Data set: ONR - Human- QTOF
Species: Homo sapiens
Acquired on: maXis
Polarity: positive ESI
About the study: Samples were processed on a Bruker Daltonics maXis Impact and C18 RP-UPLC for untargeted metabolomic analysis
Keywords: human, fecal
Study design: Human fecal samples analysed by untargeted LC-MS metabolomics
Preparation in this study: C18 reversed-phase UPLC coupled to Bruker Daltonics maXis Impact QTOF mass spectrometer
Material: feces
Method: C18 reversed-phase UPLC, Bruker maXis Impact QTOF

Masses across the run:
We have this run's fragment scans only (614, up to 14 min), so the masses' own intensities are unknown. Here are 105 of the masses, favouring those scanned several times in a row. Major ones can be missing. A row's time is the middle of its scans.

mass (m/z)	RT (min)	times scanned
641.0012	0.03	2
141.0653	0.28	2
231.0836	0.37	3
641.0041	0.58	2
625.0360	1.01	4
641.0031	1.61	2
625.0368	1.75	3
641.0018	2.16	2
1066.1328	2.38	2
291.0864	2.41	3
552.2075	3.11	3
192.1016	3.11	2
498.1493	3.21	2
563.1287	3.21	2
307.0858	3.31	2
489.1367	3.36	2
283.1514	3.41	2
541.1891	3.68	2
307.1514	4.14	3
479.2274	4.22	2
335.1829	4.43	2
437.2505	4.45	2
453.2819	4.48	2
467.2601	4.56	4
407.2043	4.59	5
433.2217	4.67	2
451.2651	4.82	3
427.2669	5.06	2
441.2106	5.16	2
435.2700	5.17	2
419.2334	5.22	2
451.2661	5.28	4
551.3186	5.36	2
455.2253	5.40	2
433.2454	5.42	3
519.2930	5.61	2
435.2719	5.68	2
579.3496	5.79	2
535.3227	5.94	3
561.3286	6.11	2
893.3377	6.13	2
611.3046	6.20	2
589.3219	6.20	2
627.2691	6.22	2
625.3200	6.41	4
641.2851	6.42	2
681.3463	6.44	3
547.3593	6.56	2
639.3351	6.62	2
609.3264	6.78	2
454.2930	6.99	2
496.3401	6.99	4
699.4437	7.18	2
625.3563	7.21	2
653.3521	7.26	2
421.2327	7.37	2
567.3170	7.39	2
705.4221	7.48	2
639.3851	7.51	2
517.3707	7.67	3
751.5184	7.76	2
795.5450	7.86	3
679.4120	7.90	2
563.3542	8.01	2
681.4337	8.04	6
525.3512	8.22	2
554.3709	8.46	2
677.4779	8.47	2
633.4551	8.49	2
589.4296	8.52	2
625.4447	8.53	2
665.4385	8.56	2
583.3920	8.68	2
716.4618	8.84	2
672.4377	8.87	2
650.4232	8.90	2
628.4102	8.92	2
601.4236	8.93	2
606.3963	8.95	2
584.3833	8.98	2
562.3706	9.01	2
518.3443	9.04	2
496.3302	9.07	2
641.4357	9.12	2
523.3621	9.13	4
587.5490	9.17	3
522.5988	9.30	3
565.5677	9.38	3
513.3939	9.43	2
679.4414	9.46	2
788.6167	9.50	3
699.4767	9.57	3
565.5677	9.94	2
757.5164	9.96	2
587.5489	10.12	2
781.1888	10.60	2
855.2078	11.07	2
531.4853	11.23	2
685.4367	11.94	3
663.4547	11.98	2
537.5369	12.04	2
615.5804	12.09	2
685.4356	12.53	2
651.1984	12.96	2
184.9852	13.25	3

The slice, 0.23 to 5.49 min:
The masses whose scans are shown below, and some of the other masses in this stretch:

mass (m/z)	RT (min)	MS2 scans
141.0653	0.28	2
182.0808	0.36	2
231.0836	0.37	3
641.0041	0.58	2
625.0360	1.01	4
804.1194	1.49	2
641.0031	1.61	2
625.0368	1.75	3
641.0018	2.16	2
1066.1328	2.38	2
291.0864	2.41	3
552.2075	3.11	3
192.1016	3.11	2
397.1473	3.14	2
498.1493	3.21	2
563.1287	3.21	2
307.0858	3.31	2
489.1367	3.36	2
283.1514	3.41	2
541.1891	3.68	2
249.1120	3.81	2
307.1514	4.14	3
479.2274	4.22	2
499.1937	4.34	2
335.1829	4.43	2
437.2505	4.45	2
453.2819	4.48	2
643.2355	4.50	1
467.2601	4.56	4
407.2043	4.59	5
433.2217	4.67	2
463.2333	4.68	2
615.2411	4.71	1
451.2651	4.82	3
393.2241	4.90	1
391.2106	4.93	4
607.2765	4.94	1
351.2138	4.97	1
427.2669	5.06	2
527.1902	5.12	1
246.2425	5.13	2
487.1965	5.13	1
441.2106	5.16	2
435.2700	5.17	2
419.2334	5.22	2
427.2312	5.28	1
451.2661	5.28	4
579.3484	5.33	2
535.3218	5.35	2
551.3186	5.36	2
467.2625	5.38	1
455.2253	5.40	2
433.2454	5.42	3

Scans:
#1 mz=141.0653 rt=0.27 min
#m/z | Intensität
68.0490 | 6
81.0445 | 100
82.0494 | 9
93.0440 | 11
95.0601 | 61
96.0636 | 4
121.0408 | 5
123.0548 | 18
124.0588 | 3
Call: [M+H]+ of C6H8N2O2, probably imidazole propionate, O=C(O)CCc1c[nH]cn1. (p = 0.71). Likely class: Azoles.
Fragment ions:
68.0490 = C4H6N+
81.0445 = C4H5N2+ (piece *Cc1c[nH]cn1)
93.0440 = C5H5N2+
95.0601 = C5H7N2+
123.0548 = C6H7N2O+
Possible structures for C6H8N2O2 [M+H]+ (probability):
imidazole propionate, O=C(O)CCc1c[nH]cn1 0.71
something else 0.29

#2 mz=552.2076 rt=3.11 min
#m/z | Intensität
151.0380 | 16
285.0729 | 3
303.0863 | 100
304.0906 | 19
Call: Best ion formula, uncertain: C26H34NO12+. (p = 0.83).
Fragment ions:
151.0380 = C8H7O3+
303.0863 = C16H15O6+

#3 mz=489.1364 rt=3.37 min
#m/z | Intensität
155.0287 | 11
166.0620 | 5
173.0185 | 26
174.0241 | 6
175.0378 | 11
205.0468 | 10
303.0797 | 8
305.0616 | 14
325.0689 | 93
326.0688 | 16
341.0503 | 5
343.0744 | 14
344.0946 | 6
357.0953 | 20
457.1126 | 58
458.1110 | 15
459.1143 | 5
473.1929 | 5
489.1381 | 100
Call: Ion C22H26NaO11+, likely [M+Na]+ of C22H26O11; structure open. (p = 0.81).
Fragment ions:
205.0468 = C9H10NaO4+
305.0616 = C13H14NaO7+
325.0689 = C16H14NaO6+
357.0953 = C17H18NaO7+
457.1126 = C21H22NaO10+
489.1381 = precursor

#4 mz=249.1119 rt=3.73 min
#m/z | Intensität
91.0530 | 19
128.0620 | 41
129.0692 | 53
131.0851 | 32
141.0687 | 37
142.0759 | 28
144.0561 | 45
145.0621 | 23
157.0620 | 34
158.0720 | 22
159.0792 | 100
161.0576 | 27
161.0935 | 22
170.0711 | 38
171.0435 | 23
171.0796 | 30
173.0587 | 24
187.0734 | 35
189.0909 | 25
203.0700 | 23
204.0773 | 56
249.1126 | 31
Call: The ion is C14H17O4+.

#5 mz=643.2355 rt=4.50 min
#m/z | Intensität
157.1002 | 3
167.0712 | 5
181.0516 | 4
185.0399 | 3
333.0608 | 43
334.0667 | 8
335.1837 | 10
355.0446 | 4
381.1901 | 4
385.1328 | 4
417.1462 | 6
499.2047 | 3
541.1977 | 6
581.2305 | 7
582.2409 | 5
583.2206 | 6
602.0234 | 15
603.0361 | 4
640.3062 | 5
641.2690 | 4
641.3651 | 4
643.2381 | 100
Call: Best ion formula, uncertain: C31H40NaO13+. (p = 0.75).
Fragment ions:
157.1002 = C12H13+
167.0712 = C9H11O3+
582.2409 = C30H39NaO10+•
583.2206 = C31H35O11+
643.2381 = precursor

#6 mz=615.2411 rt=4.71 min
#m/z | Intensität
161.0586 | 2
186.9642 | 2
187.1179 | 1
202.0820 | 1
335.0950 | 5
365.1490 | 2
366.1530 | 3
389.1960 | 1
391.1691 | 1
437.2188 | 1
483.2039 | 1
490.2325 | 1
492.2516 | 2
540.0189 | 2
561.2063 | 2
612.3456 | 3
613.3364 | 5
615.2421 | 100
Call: Best ion formula, uncertain: C30H40NaO12+. (p = 0.65).
Fragment ions:
437.2188 = C23H33O8+
483.2039 = C27H31O8+
490.2325 = C28H35NaO6+•
492.2516 = C28H37NaO6+•
615.2421 = precursor
Possible structures for C30H40O12 [M+Na]+ (probability):
Aceroside III, OCC1(O)COC(OCC2OC(OC3CCCCc4ccc(O)c(c4)Oc4ccc(cc4)CC3)C(O)C(O)C2O)C1O 0.12
something else 0.88

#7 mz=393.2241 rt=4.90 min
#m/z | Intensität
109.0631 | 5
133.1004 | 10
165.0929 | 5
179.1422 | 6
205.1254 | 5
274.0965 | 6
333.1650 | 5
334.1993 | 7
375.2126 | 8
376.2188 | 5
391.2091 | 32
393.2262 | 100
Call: Ion C20H34NaO6+, likely [M+Na]+ of C20H34O6; structure open.

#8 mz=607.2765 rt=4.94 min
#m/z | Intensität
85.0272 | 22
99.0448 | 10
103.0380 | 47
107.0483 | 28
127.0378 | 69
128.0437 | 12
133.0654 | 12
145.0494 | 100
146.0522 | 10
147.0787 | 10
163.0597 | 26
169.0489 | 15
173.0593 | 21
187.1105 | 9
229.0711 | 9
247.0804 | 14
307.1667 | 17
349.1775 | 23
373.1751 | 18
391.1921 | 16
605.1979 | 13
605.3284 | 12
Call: Ion C31H43O12+, likely [M+H]+ of C31H42O12; structure open. (p = 0.90).
Fragment ions:
85.0272 = C4H5O2+
99.0448 = C5H7O2+
103.0380 = C4H7O3+
107.0483 = C7H7O+
127.0378 = C6H7O3+
133.0654 = C9H9O+
145.0494 = C6H9O4+
163.0597 = C6H11O5+
169.0489 = C8H9O4+
173.0593 = C11H9O2+
187.1105 = C13H15O+
229.0711 = C10H13O6+
247.0804 = C10H15O7+
349.1775 = C23H25O3+
Possible structures for C31H42O12 [M+H]+ (probability):
CC(O)(CC(=O)O)CC(=O)OCC1OC(OC(CCCCc2ccc(O)cc2)CCc2ccc(O)cc2)C(O)C(O)C1O (in silico) 0.13
something else 0.87

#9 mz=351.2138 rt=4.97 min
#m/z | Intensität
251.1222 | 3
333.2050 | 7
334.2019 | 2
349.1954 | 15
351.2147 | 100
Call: Best ion formula, uncertain: C20H31O5+. This scan alone may not settle the call.

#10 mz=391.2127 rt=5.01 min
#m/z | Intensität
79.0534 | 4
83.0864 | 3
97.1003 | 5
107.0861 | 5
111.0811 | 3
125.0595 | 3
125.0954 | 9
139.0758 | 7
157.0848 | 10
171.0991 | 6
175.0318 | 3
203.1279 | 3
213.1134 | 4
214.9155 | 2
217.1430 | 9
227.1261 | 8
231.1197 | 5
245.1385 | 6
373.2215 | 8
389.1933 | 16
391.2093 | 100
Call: Best ion formula, uncertain: C20H32NaO6+. (p = 0.72).
Fragment ions:
79.0534 = C6H7+
83.0864 = C6H11+
97.1003 = C7H13+
107.0861 = C8H11+
111.0811 = C7H11O+
125.0595 = C7H9O2+
125.0954 = C8H13O+
139.0758 = C8H11O2+
171.0991 = C7H16NaO3+
203.1279 = C10H19O4+
213.1134 = C11H17O4+
217.1430 = C11H21O4+
227.1261 = C10H20NaO4+
231.1197 = C9H20NaO5+
245.1385 = C12H21O5+
391.2093 = precursor

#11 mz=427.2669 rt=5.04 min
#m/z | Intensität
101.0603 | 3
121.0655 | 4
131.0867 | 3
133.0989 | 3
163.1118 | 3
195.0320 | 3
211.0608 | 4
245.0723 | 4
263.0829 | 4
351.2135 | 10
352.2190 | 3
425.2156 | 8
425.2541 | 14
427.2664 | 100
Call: By mass alone: 131.0867 C10H11+, 121.0655 C8H9O+.

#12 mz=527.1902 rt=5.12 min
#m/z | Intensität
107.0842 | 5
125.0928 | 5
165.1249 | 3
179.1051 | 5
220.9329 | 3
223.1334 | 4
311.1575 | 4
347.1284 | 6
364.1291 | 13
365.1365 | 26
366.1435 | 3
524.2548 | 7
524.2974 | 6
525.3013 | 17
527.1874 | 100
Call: Neutral losses: C6H10O5 to 365.1365, C6H12O6 to 347.1284.

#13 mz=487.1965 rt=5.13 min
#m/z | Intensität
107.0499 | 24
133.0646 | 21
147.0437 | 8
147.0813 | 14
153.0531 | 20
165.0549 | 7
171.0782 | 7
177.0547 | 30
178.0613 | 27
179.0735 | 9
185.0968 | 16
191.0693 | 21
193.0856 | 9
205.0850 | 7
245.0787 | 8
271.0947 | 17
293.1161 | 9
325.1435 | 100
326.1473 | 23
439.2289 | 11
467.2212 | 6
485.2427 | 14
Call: Neutral losses: C6H10O5 to 325.1435. By mass alone: 107.0499 C7H7O+.

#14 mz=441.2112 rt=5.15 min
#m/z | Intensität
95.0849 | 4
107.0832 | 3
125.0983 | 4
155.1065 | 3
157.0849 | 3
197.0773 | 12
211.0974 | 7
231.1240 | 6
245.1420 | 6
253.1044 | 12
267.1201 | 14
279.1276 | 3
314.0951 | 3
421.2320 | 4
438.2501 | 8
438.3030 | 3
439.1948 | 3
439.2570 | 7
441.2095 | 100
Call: Best ion formula, uncertain: C20H34NaO9+.
Fragment ions:
95.0849 = C7H11+
155.1065 = C9H15O2+
157.0849 = C8H13O3+
197.0773 = C8H14NaO4+
211.0974 = C11H15O4+
231.1240 = C11H19O5+
253.1044 = C11H18NaO5+
267.1201 = C12H20NaO5+
441.2095 = precursor

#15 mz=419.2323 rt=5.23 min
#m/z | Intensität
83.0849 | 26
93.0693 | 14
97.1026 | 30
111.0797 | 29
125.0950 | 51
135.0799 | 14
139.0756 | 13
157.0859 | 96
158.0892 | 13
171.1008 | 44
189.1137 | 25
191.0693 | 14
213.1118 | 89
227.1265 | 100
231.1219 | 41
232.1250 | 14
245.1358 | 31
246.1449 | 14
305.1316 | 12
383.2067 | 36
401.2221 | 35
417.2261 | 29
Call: Neutral losses: H2O to 401.2221. By mass alone: 83.0849 C6H11+.

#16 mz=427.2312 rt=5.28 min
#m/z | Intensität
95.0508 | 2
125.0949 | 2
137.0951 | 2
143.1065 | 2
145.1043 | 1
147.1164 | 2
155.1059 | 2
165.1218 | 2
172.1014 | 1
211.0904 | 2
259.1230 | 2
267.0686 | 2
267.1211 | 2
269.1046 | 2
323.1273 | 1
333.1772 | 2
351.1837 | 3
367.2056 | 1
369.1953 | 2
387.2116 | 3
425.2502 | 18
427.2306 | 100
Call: The ion is C20H36NaO8+. This scan alone may not settle the call.

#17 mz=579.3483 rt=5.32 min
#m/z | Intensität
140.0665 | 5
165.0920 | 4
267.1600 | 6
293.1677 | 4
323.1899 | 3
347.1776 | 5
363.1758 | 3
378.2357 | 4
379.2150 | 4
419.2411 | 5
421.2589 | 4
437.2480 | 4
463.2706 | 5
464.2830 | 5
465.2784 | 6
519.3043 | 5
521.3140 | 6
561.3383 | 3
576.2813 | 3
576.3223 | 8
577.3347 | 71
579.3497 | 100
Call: Best ion formula, uncertain: C30H52NaO9+.

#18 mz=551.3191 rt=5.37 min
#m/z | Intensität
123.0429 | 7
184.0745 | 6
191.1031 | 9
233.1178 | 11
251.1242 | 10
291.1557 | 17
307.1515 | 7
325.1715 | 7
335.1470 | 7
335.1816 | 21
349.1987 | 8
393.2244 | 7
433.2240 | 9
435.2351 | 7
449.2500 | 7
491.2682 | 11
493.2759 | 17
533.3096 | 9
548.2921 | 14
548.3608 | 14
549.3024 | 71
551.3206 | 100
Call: Neutral losses: H2O to 533.3096. Tentative formulas, best first: C25H47N2O11+ 0.36.

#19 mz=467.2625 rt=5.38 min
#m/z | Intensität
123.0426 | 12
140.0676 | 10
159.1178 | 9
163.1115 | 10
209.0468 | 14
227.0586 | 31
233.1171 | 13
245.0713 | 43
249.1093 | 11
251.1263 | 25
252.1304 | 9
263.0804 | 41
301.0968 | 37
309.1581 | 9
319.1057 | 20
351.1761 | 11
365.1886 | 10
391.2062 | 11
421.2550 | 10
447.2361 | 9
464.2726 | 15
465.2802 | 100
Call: Neutral losses: CH2O2 to 421.2550. By mass alone: 159.1178 C12H15+.

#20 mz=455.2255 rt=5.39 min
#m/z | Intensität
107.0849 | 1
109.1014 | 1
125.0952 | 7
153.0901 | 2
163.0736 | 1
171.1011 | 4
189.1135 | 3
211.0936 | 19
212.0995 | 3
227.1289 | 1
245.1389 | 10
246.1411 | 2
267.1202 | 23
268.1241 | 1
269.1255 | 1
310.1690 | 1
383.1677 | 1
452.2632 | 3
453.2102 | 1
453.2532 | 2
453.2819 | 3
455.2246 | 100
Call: Best ion formula, uncertain: C21H36NaO9+.
Fragment ions:
107.0849 = C8H11+
109.1014 = C8H13+
125.0952 = C8H13O+
153.0901 = C9H13O2+
171.1011 = C9H15O3+
189.1135 = C9H17O4+
211.0936 = C9H16NaO4+
227.1289 = C12H19O4+
245.1389 = C12H21O5+
267.1202 = C12H20NaO5+
455.2246 = precursor

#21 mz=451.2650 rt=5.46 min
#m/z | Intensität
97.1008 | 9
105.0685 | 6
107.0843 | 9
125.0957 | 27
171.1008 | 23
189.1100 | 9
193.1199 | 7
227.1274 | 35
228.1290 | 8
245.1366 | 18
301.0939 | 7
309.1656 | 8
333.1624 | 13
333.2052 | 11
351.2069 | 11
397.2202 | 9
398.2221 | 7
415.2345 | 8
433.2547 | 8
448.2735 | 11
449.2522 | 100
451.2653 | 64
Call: Best ion formula, uncertain: C23H40NaO7+. This scan alone may not settle the call.

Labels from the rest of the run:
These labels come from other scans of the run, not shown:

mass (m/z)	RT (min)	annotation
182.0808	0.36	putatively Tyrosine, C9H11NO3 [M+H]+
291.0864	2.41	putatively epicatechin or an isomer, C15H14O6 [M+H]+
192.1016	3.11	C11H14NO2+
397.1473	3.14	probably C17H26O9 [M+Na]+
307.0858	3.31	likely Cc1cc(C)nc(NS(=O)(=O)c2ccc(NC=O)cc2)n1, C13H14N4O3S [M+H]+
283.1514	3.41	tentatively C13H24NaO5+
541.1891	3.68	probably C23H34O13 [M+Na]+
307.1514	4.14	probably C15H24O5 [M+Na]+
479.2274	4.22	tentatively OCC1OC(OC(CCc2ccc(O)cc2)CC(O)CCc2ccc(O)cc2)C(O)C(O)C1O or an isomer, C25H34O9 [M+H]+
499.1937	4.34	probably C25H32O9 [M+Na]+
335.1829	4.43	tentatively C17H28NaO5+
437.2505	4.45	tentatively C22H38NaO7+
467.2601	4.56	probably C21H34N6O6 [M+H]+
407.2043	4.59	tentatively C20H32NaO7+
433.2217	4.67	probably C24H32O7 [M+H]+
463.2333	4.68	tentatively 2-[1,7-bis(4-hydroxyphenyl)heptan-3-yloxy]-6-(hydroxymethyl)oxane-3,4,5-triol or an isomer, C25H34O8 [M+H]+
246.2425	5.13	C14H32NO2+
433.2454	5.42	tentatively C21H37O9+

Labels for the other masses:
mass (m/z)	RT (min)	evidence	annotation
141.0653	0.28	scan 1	likely imidazole propionate, C6H8N2O2 [M+H]+
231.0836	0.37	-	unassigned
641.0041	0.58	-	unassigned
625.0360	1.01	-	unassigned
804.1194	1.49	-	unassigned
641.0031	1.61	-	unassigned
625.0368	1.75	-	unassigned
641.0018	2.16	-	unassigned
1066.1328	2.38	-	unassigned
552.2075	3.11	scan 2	tentatively C26H34NO12+
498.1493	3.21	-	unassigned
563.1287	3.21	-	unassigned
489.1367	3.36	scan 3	probably C22H26O11 [M+Na]+
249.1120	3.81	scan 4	probably C14H17O4+
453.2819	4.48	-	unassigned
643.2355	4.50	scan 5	tentatively C31H40NaO13+
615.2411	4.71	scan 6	tentatively C30H40NaO12+
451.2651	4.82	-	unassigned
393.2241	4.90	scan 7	probably C20H34O6 [M+Na]+
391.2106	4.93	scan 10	tentatively C20H32NaO6+
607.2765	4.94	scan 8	probably C31H42O12 [M+H]+
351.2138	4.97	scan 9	tentatively C20H31O5+
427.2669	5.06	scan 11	unassigned
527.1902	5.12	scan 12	unassigned
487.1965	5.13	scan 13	unassigned
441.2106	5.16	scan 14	tentatively C20H34NaO9+
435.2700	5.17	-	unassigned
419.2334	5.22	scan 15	unassigned
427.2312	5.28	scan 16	probably C20H36NaO8+
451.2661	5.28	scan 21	tentatively C23H40NaO7+
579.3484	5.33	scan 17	tentatively C30H52NaO9+
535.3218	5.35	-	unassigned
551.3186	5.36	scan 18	unassigned
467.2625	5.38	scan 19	unassigned
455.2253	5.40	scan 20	tentatively C21H36NaO9+